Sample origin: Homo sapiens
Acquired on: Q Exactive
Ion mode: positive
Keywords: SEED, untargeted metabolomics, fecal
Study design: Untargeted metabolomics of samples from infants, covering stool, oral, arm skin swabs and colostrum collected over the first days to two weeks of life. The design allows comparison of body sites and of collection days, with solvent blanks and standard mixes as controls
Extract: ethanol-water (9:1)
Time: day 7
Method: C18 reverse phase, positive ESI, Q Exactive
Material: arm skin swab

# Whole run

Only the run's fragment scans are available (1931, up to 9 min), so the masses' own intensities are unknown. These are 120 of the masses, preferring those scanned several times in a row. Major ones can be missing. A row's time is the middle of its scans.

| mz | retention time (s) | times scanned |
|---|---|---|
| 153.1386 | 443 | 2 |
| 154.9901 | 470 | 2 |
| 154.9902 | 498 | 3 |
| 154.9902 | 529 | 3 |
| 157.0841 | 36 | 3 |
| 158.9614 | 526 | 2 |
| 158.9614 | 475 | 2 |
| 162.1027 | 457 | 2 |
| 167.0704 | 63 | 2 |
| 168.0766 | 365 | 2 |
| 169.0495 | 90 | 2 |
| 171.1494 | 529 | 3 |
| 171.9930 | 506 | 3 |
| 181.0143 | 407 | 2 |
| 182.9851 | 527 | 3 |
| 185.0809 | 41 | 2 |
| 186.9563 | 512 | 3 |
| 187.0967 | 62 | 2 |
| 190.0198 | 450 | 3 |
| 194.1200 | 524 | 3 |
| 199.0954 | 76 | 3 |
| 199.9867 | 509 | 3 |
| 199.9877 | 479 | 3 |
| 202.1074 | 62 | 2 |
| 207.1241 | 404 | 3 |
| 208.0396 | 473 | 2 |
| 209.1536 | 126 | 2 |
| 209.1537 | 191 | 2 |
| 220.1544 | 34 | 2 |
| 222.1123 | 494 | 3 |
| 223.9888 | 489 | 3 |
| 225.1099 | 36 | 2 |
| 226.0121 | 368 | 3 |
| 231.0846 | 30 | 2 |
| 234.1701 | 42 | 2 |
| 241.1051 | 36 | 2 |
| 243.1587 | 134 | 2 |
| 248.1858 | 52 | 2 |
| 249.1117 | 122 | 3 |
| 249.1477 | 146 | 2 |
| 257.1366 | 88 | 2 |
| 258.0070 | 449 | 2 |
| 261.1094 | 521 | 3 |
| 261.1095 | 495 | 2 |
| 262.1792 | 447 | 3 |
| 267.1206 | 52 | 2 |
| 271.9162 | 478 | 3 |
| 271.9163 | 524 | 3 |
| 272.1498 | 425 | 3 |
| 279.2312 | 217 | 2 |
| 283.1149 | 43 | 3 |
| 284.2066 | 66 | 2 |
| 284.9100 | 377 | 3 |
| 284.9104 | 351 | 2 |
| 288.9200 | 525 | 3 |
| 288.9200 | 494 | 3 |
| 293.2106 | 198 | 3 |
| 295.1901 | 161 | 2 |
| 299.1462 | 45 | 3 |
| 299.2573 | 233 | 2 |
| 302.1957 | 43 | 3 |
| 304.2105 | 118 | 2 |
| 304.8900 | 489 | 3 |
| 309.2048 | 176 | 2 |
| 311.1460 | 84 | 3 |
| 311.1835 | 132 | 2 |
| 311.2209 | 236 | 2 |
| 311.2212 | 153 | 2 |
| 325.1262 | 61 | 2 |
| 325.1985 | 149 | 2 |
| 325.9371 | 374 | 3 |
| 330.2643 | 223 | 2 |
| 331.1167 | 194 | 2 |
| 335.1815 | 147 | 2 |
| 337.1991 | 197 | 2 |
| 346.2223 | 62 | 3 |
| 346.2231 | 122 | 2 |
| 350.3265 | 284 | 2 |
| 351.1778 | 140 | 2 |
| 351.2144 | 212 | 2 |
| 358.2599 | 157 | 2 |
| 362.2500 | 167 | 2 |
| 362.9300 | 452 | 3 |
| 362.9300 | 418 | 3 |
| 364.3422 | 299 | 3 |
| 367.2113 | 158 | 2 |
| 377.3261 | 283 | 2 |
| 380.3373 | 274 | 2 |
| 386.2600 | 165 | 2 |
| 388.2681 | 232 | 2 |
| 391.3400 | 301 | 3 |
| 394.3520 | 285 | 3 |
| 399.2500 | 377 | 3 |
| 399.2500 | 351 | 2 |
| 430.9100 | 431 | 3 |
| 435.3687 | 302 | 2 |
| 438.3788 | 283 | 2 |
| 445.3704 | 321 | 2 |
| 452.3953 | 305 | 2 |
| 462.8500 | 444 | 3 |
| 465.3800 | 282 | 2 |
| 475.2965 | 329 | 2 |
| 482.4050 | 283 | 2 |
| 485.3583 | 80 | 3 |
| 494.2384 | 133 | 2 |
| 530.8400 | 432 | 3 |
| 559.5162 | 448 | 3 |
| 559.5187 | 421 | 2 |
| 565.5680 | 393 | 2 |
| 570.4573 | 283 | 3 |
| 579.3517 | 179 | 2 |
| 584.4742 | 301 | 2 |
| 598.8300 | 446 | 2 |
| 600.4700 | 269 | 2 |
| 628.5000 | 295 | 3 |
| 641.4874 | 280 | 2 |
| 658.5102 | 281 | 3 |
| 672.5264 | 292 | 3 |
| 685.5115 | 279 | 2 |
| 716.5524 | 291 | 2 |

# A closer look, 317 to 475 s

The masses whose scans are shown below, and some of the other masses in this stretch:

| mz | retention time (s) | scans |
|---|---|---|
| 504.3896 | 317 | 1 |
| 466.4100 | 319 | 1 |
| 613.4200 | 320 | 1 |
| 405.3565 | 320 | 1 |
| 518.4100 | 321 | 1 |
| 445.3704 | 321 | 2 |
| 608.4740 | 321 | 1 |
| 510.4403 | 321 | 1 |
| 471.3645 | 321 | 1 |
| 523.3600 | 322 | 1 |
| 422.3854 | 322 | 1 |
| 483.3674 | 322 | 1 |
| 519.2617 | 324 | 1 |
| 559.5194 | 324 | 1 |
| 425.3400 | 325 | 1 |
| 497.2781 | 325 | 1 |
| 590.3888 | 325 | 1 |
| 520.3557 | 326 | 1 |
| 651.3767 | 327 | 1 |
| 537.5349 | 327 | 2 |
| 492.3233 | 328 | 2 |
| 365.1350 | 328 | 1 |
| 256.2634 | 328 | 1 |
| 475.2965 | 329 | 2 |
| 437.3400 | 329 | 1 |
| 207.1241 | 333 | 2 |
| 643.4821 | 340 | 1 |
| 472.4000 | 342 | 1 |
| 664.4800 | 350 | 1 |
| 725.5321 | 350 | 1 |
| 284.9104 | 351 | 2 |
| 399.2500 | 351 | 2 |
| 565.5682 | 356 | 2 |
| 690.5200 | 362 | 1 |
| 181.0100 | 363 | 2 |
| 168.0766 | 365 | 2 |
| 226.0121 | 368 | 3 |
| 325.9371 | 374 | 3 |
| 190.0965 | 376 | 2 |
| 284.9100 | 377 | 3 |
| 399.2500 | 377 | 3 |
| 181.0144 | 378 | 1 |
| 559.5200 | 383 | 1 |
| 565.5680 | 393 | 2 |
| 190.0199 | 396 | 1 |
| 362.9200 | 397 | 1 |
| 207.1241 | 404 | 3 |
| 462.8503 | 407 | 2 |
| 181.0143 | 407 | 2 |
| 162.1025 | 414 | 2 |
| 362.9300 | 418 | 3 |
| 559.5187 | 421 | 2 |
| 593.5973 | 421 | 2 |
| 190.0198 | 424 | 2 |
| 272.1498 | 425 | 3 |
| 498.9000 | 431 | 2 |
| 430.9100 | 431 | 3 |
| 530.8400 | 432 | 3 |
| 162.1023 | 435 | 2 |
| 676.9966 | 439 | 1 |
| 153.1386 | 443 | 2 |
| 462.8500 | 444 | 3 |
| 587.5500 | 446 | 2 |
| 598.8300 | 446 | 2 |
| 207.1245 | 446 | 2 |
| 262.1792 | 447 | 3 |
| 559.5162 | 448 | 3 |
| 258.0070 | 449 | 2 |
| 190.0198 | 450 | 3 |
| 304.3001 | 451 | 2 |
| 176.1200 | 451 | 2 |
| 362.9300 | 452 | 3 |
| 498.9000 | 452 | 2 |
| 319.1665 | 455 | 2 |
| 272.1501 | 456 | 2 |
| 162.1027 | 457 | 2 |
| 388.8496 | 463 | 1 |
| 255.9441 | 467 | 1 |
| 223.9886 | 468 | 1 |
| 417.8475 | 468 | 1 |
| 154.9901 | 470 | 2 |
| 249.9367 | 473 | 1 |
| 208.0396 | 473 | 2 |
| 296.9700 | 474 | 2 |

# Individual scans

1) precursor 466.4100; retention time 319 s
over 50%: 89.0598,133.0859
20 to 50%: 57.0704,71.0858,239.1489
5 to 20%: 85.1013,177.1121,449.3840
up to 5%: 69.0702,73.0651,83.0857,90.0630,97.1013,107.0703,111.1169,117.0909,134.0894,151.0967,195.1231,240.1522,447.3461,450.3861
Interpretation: Tentatively CCCCCCCCCCCCCCCOCCOCCOCCOCCOCCO or a related isomer (C25H52O6, [M+NH4]+). Confidence 0.52.
Assigned peaks:
  57.0704 C4H9+
  71.0858 C5H11+
  73.0651 C4H9O+
  85.1013 C6H13+
  151.0967 C6H15O4+
  239.1489 C10H23O6+
  449.3840 C25H53O6+ loss of NH3

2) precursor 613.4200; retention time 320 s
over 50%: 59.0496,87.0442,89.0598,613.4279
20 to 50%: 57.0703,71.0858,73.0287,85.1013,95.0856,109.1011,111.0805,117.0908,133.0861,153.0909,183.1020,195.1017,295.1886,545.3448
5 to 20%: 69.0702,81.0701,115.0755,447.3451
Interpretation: By mass alone: 109.1011 C8H13+, 95.0856 C7H11+, 89.0598 C4H9O2+, 87.0442 C4H7O2+, 85.1013 C6H13+, 81.0701 C6H9+, 73.0287 C3H5O2+, 71.0858 C5H11+, 69.0702 C5H9+, 59.0496 C3H7O+, 57.0703 C4H9+.

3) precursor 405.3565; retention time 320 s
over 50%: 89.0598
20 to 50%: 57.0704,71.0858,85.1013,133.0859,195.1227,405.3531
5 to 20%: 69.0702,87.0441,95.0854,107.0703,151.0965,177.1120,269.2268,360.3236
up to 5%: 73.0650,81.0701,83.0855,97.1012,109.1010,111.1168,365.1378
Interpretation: Ion C23H49O5+, likely [M+H]+ of C23H48O5; structure open. Confidence 0.98.
Assigned peaks:
  57.0704 C4H9+
  69.0702 C5H9+
  71.0858 C5H11+
  73.0650 C4H9O+
  85.1013 C6H13+
  87.0441 C4H7O2+
  95.0854 C7H11+
  107.0703 C4H11O3+
  111.1168 C8H15+
  151.0965 C6H15O4+
  195.1227 C8H19O5+
  405.3531 C23H49O5+ precursor

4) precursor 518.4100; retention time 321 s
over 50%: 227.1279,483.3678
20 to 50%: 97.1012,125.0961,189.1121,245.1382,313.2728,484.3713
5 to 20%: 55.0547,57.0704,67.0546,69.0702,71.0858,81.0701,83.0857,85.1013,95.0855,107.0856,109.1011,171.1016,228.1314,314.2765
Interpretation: By mass alone: 109.1011 C8H13+, 107.0856 C8H11+, 97.1012 C7H13+, 95.0855 C7H11+, 85.1013 C6H13+, 83.0857 C6H11+, 81.0701 C6H9+, 71.0858 C5H11+, 69.0702 C5H9+, 67.0546 C5H7+, 57.0704 C4H9+, 55.0547 C4H7+.

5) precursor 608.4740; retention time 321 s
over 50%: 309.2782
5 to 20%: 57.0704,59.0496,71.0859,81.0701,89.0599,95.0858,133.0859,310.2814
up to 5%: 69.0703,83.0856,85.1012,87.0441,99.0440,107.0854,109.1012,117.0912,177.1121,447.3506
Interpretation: Ion C32H66NO9+, likely [M+NH4]+ of C32H62O9; structure open. Confidence 0.97. Likely class: Fatty Acyls.
Possible structures for C32H62O9 [M+NH4]+ (probability):
  CCCCCCCCC=CCCCCCCCC(=O)OCCOCCOCCOCCOCCOCCOCCO (in silico) (0.17)
  other (0.83)
Assigned peaks:
  57.0704 C4H9+
  59.0496 C3H7O+
  69.0703 C5H9+
  71.0859 C5H11+
  81.0701 C6H9+
  85.1012 C6H13+
  95.0858 C7H11+
  309.2782 C20H37O2+

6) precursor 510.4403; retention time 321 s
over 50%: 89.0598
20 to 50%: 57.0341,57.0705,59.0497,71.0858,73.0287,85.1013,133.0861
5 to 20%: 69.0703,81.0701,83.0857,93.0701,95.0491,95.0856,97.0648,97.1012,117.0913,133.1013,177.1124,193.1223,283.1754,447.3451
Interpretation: By mass alone: 133.1013 C10H13+, 117.0913 C6H13O2+, 97.1012 C7H13+, 95.0856 C7H11+, 93.0701 C7H9+, 89.0598 C4H9O2+, 85.1013 C6H13+, 83.0857 C6H11+, 81.0701 C6H9+, 73.0287 C3H5O2+, 71.0858 C5H11+, 69.0703 C5H9+, 59.0497 C3H7O+, 57.0705 C4H9+, 57.0341 C3H5O+.

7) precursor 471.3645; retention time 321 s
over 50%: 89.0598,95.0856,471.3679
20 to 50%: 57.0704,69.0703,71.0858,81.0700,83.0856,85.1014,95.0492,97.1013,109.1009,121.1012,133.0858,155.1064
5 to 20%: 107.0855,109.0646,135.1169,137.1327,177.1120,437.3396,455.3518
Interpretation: Appears at about the same time as scan 1, and the two masses fit one molecule, C25H52O6, as [M+NH4]+ there and [M+Na]+ here. The ion is then C25H52NaO6+.
Assigned peaks:
  57.0704 C4H9+
  69.0703 C5H9+
  71.0858 C5H11+
  81.0700 C6H9+
  83.0856 C6H11+
  85.1014 C6H13+
  95.0492 C6H7O+
  95.0856 C7H11+
  97.1013 C7H13+
  107.0855 C8H11+
  109.0646 C7H9O+
  109.1009 C8H13+
  121.1012 C9H13+
  135.1169 C10H15+
  137.1327 C10H17+
  155.1064 C9H15O2+
  471.3679 C25H52NaO6+ precursor

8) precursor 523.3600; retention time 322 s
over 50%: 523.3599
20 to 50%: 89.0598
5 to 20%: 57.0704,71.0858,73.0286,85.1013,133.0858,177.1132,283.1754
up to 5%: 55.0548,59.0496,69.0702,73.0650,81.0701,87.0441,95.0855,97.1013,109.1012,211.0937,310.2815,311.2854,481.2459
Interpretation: Ion formula probably C28H52NaO7+.
Assigned peaks:
  55.0548 C4H7+
  57.0704 C4H9+
  59.0496 C3H7O+
  69.0702 C5H9+
  71.0858 C5H11+
  73.0286 C3H5O2+
  73.0650 C4H9O+
  81.0701 C6H9+
  85.1013 C6H13+
  87.0441 C4H7O2+
  95.0855 C7H11+
  97.1013 C7H13+
  109.1012 C8H13+
  211.0937 C9H16NaO4+
  283.1754 C12H27O7+
  523.3599 C28H52NaO7+ precursor

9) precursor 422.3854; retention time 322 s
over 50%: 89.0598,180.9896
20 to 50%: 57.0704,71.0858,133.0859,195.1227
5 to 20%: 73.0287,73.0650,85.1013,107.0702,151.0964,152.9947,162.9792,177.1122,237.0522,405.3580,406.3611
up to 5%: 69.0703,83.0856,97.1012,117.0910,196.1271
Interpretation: Comes out with scan 3, and together they fit one molecule, C23H48O5, as [M+H]+ there and [M+NH4]+ here. The ion is then C23H52NO5+.
Possible structures for C23H48O5 [M+NH4]+ (probability):
  2-[2-[2-(2-pentadecoxyethoxy)ethoxy]ethoxy]ethanol, CCCCCCCCCCCCCCCOCCOCCOCCOCCO (0.42)
  other (0.58)
Assigned peaks:
  57.0704 C4H9+
  69.0703 C5H9+
  71.0858 C5H11+
  73.0287 C3H5O2+
  73.0650 C4H9O+
  83.0856 C6H11+
  85.1013 C6H13+
  107.0702 C4H11O3+
  117.0910 C6H13O2+
  151.0964 C6H15O4+
  195.1227 C8H19O5+
  405.3580 C23H49O5+ loss of NH3

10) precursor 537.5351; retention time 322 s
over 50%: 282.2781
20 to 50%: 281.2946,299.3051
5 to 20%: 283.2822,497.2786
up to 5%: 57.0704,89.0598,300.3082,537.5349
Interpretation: Tentatively N-[2-(hexadecanoylamino)ethyl]hexadecanamide, CCCCCCCCCCCCCCCC(=O)NCCNC(=O)CCCCCCCCCCCCCCC or a related isomer (C34H68N2O2, [M+H]+). Confidence 0.68.
Assigned peaks:
  281.2946 C18H37N2+
  282.2781 C18H36NO+
  299.3051 C18H39N2O+
  537.5349 C34H69N2O2+ precursor

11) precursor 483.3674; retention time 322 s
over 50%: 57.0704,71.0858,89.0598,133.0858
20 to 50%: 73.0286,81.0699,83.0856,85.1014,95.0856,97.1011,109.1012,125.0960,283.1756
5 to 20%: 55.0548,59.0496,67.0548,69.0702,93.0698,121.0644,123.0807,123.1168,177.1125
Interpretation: Tentative formulas, best first: C28H51O6+, score 0.73. Top candidate: [M+H]+ of C28H50O6. If C28H51O6+: fragment formulas: 125.0960 C8H13O+, 123.1168 C9H15+, 123.0807 C8H11O+, 121.0644 C8H9O+, 109.1012 C8H13+, 97.1011 C7H13+, 95.0856 C7H11+, 93.0698 C7H9+, 85.1014 C6H13+, 83.0856 C6H11+, 81.0699 C6H9+, 73.0286 C3H5O2+, 71.0858 C5H11+, 69.0702 C5H9+, 67.0548 C5H7+, 59.0496 C3H7O+, 57.0704 C4H9+, 55.0548 C4H7+.

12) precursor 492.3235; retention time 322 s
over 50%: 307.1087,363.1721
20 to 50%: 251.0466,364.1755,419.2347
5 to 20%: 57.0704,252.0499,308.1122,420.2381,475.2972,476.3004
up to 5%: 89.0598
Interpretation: [M+NH4]+ of C28H43O4P; best candidate, uncertain: bis(2,4-ditert-butylphenyl) hydrogen phosphate, CC(C)(C)c1ccc(OP(=O)(O)Oc2ccc(C(C)(C)C)cc2C(C)(C)C)c(C(C)(C)C)c1. Confidence 0.64. Likely class: Organic phosphoric acids and derivatives.
Possible structures for C28H43O4P [M+NH4]+ (probability):
  bis(2,4-ditert-butylphenyl) hydrogen phosphate, CC(C)(C)c1ccc(OP(=O)(O)Oc2ccc(C(C)(C)C)cc2C(C)(C)C)c(C(C)(C)C)c1 (0.64)
  bis(2,6-ditert-butylphenyl) hydrogen phosphate, CC(C)(C)c1cccc(C(C)(C)C)c1OP(=O)(O)Oc1c(C(C)(C)C)cccc1C(C)(C)C (0.04)
  bis(3,5-ditert-butylphenyl) hydrogen phosphate, CC(C)(C)c1cc(OP(=O)(O)Oc2cc(C(C)(C)C)cc(C(C)(C)C)c2)cc(C(C)(C)C)c1 (0.03)
  other (0.29)
Assigned peaks:
  57.0704 C4H9+
  251.0466 C12H12O4P+
  307.1087 C16H20O4P+ loss of C12H27N
  363.1721 C20H28O4P+ loss of C8H19N
  419.2347 C24H36O4P+ loss of C4H11N
  475.2972 C28H44O4P+ loss of NH3

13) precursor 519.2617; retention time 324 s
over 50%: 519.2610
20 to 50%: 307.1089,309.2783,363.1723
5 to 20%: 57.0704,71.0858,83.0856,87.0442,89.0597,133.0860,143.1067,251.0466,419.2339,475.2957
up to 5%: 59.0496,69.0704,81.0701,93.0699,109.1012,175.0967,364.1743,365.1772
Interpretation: Appears at about the same time as scan 12, and together they fit one molecule, C28H43O4P, as [M+NH4]+ there and [M+2Na-H]+ here. From this scan alone: By mass alone: 109.1012 C8H13+, 93.0699 C7H9+, 89.0597 C4H9O2+, 87.0442 C4H7O2+, 83.0856 C6H11+, 81.0701 C6H9+, 71.0858 C5H11+, 69.0704 C5H9+, 59.0496 C3H7O+, 57.0704 C4H9+.

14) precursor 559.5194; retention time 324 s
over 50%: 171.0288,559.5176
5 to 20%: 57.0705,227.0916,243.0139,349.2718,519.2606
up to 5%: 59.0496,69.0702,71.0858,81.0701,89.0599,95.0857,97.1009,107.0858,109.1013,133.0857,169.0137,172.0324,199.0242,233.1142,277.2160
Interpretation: Composition C34H68N2NaO2+; not identified further. Another ion of the same compound would help confirm this.

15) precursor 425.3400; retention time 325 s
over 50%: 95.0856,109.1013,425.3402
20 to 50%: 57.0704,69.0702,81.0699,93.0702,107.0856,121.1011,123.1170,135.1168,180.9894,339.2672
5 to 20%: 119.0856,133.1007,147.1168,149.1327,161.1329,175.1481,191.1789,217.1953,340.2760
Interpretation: Composition C29H45O2+; not identified further. Confidence 0.90.
Assigned peaks:
  57.0704 C4H9+
  69.0702 C5H9+
  81.0699 C6H9+
  93.0702 C7H9+
  95.0856 C7H11+
  107.0856 C8H11+
  109.1013 C8H13+
  119.0856 C9H11+
  121.1011 C9H13+
  123.1170 C9H15+
  133.1007 C10H13+
  135.1168 C10H15+
  147.1168 C11H15+
  149.1327 C11H17+
  161.1329 C12H17+
  175.1481 C13H19+
  191.1789 C14H23+
  217.1953 C16H25+
  339.2672 C24H35O+ loss of C5H10O
  340.2760 C24H36O+•
  425.3402 C29H45O2+ precursor

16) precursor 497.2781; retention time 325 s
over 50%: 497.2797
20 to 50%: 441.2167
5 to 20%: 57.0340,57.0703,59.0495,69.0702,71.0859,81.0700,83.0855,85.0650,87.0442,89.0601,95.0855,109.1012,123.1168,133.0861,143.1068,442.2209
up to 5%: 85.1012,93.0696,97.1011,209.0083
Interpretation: Comes out with scan 12, and the two masses fit one molecule, C28H43O4P, as [M+NH4]+ there and [M+Na]+ here. So this ion is probably C28H43NaO4P+.
Assigned peaks:
  57.0340 C3H5O+
  57.0703 C4H9+
  59.0495 C3H7O+
  69.0702 C5H9+
  71.0859 C5H11+
  81.0700 C6H9+
  83.0855 C6H11+
  85.0650 C5H9O+
  85.1012 C6H13+
  93.0696 C7H9+
  95.0855 C7H11+
  97.1011 C7H13+
  109.1012 C8H13+
  123.1168 C9H15+
  441.2167 C24H35NaO4P+ loss of C4H8
  497.2797 C28H43NaO4P+ precursor

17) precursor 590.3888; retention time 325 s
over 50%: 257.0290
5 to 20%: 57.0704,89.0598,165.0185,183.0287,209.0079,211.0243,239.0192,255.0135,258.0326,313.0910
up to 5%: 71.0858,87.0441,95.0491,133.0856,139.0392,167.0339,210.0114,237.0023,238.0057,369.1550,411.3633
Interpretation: Ion formula probably C30H56NO10+. Confidence 0.69.
Assigned peaks:
  57.0704 C4H9+
  89.0598 C4H9O2+
  165.0185 C8H5O4+
  167.0339 C8H7O4+
  183.0287 C8H7O5+
  209.0079 C9H5O6+
  211.0243 C9H7O6+
  239.0192 C10H7O7+
  255.0135 C10H7O8+
  257.0290 C10H9O8+
  313.0910 C14H17O8+
  411.3633 C29H47O+

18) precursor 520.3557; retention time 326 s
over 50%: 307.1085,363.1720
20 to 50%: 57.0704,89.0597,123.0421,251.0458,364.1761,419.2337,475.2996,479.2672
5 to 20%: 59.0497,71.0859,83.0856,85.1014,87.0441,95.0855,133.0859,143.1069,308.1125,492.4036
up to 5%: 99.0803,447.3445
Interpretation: Ion C30H51NO4P+, likely [M+NH4]+ of C30H47O4P; structure open. A better scan would help confirm this. Confidence 0.72.
Possible structures for C30H47O4P [M+NH4]+ (probability):
  bis(2,4-ditert-butylphenyl) ethyl phosphate, CCOP(=O)(Oc1ccc(C(C)(C)C)cc1C(C)(C)C)Oc1ccc(C(C)(C)C)cc1C(C)(C)C (0.35)
  other (0.65)
Assigned peaks:
  57.0704 C4H9+
  59.0497 C3H7O+
  71.0859 C5H11+
  83.0856 C6H11+
  85.1014 C6H13+
  95.0855 C7H11+
  99.0803 C6H11O+
  251.0458 C12H12O4P+
  307.1085 C16H20O4P+
  363.1720 C20H28O4P+ loss of C10H23N
  419.2337 C24H36O4P+ loss of C6H15N
  475.2996 C28H44O4P+ loss of C2H7N

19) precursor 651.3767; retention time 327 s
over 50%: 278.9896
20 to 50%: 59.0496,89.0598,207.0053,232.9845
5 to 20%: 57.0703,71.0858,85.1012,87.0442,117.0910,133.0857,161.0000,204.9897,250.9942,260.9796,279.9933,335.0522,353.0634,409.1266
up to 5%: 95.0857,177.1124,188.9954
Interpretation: By mass alone: 89.0598 C4H9O2+, 87.0442 C4H7O2+, 85.1012 C6H13+, 71.0858 C5H11+, 59.0496 C3H7O+, 57.0703 C4H9+.

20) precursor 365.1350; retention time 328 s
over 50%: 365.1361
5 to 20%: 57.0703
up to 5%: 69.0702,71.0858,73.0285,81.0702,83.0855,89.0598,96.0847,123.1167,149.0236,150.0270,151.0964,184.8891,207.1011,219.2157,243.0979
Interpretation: By mass alone: 123.1167 C9H15+, 89.0598 C4H9O2+, 83.0855 C6H11+, 81.0702 C6H9+, 73.0285 C3H5O2+, 71.0858 C5H11+, 69.0702 C5H9+, 57.0703 C4H9+. Tentative formulas, best first: C17H21N2O7+, score 0.30.

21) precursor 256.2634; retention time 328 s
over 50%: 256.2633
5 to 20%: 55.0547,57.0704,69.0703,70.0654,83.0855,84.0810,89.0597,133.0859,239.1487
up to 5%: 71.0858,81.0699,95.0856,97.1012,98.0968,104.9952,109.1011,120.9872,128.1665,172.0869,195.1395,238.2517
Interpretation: Ion C16H34NO+, likely [M+H]+ of C16H33NO; structure open. Confidence 0.70.
Assigned peaks:
  55.0547 C4H7+
  57.0704 C4H9+ loss of C12H25NO
  69.0703 C5H9+ loss of C11H25NO
  70.0654 C4H8N+ loss of C12H26O
  71.0858 C5H11+ loss of C11H23NO
  81.0699 C6H9+
  83.0855 C6H11+ loss of C10H23NO
  84.0810 C5H10N+ loss of C11H24O
  95.0856 C7H11+
  97.1012 C7H13+ loss of C9H21NO
  98.0968 C6H12N+ loss of C10H22O
  109.1011 C8H13+
  238.2517 C16H32N+ loss of H2O
  256.2633 C16H34NO+ precursor

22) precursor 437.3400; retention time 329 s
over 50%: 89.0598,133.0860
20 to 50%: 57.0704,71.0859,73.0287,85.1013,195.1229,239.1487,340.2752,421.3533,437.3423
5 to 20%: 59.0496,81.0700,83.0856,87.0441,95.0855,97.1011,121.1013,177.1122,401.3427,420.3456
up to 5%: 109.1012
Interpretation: By mass alone: 121.1013 C9H13+, 97.1011 C7H13+, 95.0855 C7H11+, 89.0598 C4H9O2+, 87.0441 C4H7O2+, 85.1013 C6H13+, 83.0856 C6H11+, 81.0700 C6H9+, 73.0287 C3H5O2+, 71.0859 C5H11+, 59.0496 C3H7O+, 57.0704 C4H9+.

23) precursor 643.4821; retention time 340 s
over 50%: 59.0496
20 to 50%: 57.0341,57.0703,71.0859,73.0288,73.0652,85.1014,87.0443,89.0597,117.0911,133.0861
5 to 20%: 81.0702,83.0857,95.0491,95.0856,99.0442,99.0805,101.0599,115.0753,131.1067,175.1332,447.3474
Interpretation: By mass alone: 95.0856 C7H11+, 89.0597 C4H9O2+, 87.0443 C4H7O2+, 85.1014 C6H13+, 83.0857 C6H11+, 81.0702 C6H9+, 73.0652 C4H9O+, 73.0288 C3H5O2+, 71.0859 C5H11+, 59.0496 C3H7O+, 57.0703 C4H9+, 57.0341 C3H5O+.

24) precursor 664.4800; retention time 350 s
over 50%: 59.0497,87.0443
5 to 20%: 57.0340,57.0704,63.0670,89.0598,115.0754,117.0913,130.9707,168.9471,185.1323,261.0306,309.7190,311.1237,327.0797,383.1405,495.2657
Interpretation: By mass alone: 117.0913 C6H13O2+, 89.0598 C4H9O2+, 87.0443 C4H7O2+, 59.0497 C3H7O+, 57.0704 C4H9+, 57.0340 C3H5O+.

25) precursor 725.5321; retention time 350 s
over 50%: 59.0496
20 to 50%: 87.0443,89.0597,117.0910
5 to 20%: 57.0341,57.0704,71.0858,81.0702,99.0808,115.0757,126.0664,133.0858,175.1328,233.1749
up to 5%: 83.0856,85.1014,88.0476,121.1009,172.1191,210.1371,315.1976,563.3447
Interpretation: By mass alone: 115.0757 C6H11O2+, 99.0808 C6H11O+, 89.0597 C4H9O2+, 87.0443 C4H7O2+, 81.0702 C6H9+, 71.0858 C5H11+, 59.0496 C3H7O+, 57.0704 C4H9+, 57.0341 C3H5O+. Tentative formulas, best first: C40H73N2O9+, score 0.23; C45H73O7+, score 0.11.

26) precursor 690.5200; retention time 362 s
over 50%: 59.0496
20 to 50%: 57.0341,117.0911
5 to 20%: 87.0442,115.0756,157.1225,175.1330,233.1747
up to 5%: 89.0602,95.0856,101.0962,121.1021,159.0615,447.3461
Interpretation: By mass alone: 157.1225 C9H17O2+, 115.0756 C6H11O2+, 87.0442 C4H7O2+, 59.0496 C3H7O+, 57.0341 C3H5O+. Tentative formulas, best first: C41H73NO5P+, score 0.16.

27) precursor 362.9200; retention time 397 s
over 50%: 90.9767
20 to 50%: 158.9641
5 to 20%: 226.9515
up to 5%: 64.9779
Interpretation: Likely inorganic or metal-containing ion. Confidence 0.80.

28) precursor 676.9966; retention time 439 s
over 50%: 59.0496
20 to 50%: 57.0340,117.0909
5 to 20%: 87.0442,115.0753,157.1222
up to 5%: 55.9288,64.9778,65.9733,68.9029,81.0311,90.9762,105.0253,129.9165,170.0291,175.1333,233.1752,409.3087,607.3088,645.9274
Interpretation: By mass alone: 87.0442 C4H7O2+, 59.0496 C3H7O+, 57.0340 C3H5O+.

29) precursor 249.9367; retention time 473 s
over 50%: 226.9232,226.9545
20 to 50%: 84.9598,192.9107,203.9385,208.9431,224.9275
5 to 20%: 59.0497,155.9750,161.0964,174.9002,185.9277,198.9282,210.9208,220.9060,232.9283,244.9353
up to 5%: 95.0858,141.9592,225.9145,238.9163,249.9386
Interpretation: Likely inorganic or metal-containing ion. Confidence 0.80.

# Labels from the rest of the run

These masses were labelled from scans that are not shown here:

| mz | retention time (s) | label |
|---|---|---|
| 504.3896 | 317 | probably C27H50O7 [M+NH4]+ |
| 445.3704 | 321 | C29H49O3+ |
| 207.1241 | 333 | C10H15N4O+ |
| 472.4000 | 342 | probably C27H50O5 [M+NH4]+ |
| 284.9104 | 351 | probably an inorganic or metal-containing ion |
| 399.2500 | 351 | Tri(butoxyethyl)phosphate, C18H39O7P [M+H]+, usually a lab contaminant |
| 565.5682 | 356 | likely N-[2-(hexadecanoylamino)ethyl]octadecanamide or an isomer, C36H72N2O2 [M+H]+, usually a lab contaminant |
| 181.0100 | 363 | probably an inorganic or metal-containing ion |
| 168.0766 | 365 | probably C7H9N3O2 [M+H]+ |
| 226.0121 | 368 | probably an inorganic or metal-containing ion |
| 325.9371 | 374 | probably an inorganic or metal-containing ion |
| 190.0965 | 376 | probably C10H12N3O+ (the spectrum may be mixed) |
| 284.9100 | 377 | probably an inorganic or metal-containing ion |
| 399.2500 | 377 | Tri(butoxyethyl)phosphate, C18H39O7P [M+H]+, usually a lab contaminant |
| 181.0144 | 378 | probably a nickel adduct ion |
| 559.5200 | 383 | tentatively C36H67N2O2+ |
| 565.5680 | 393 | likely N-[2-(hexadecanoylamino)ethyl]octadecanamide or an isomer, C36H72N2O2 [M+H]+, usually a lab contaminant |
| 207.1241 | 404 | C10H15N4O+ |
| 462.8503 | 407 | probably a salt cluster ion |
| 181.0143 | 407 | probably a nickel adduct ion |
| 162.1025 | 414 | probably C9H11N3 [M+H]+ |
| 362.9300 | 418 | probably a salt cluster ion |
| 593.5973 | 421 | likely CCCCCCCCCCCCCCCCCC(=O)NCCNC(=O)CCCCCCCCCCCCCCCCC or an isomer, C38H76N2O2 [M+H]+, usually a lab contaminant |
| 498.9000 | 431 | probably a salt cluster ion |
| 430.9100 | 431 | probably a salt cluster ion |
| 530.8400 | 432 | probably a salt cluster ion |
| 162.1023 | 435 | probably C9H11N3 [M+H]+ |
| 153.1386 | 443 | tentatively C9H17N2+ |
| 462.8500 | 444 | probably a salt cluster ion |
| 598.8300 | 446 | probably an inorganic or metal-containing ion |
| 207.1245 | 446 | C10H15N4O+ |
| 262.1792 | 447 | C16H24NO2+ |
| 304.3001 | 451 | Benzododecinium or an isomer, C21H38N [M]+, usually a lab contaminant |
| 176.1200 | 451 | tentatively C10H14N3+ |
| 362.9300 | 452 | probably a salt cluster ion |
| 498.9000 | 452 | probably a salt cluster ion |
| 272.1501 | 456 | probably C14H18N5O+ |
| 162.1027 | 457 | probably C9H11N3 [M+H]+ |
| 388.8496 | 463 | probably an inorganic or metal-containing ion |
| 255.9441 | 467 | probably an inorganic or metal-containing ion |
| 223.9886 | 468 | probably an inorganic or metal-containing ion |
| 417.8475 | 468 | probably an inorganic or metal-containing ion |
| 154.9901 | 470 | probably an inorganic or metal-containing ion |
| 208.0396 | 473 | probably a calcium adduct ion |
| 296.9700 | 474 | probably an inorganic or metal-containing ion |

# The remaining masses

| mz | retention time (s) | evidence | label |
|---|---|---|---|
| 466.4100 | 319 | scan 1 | tentatively CCCCCCCCCCCCCCCOCCOCCOCCOCCOCCO or an isomer, C25H52O6 [M+NH4]+, usually a lab contaminant |
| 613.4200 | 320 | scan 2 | unlabelled |
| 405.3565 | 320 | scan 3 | probably C23H48O5 [M+H]+ |
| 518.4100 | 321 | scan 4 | unlabelled |
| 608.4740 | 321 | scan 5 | probably C32H62O9 [M+NH4]+, in a PEG-type series, so probably a contaminant |
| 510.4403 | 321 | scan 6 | unlabelled |
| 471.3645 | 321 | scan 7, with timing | probably [M+Na]+ of the molecule that gives 466.4100 (tentatively CCCCCCCCCCCCCCCOCCOCCOCCOCCOCCO or an isomer), usually a lab contaminant |
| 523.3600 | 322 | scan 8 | tentatively C28H52NaO7+ |
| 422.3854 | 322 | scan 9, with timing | probably [M+NH4]+ of the molecule that gives 405.3565 (C23H48O5) |
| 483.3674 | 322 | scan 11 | unlabelled |
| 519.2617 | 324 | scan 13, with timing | probably [M+2Na-H]+ of the molecule that gives 492.3233 (C28H43O4P), usually a lab contaminant |
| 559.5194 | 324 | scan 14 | probably C34H68N2NaO2+ |
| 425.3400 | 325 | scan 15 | C29H45O2+ |
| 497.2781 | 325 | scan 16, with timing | probably [M+Na]+ of the molecule that gives 492.3233 (C28H43O4P), usually a lab contaminant |
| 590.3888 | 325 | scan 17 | tentatively C30H56NO10+ |
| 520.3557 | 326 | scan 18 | probably C30H47O4P [M+NH4]+ |
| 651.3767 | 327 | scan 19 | unlabelled |
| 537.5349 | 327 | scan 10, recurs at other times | tentatively N-[2-(hexadecanoylamino)ethyl]hexadecanamide or an isomer, C34H68N2O2 [M+H]+, usually a lab contaminant (perhaps background, or a peak's tail) |
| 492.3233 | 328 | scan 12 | tentatively bis(2,4-ditert-butylphenyl) hydrogen phosphate, C28H43O4P [M+NH4]+, usually a lab contaminant |
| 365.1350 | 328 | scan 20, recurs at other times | unlabelled (perhaps background, or a peak's tail) |
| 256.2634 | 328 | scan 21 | probably C16H33NO [M+H]+ |
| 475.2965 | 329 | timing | probably [M+H]+ of the molecule that gives 492.3233 (C28H43O4P), usually a lab contaminant |
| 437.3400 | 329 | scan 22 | unlabelled |
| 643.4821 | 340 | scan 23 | unlabelled |
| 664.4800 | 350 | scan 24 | unlabelled |
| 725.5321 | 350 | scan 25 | unlabelled |
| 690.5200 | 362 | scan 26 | unlabelled |
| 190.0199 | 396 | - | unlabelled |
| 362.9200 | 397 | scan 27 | probably an inorganic or metal-containing ion |
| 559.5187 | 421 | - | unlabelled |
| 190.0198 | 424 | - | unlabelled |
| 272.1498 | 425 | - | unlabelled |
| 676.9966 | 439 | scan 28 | unlabelled |
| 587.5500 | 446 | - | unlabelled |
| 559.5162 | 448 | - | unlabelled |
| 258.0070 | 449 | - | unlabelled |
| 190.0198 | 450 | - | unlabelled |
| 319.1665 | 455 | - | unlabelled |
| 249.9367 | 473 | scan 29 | probably an inorganic or metal-containing ion |

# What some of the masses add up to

- At 319 s, 2 masses probably come from one molecule, tentatively CCCCCCCCCCCCCCCOCCOCCOCCOCCOCCO or an isomer (C25H52O6), usually a lab contaminant: 466.4100 [M+NH4]+ and 471.3645 [M+Na]+.
- At 320 s, 2 masses probably come from one molecule, C23H48O5: 405.3565 [M+H]+ and 422.3854 [M+NH4]+.
- At 328 s, 4 masses probably come from one molecule, tentatively bis(2,4-ditert-butylphenyl) hydrogen phosphate (C28H43O4P), usually a lab contaminant: 492.3233 [M+NH4]+, 475.2965 [M+H]+, 497.2781 [M+Na]+ and 519.2617 [M+2Na-H]+.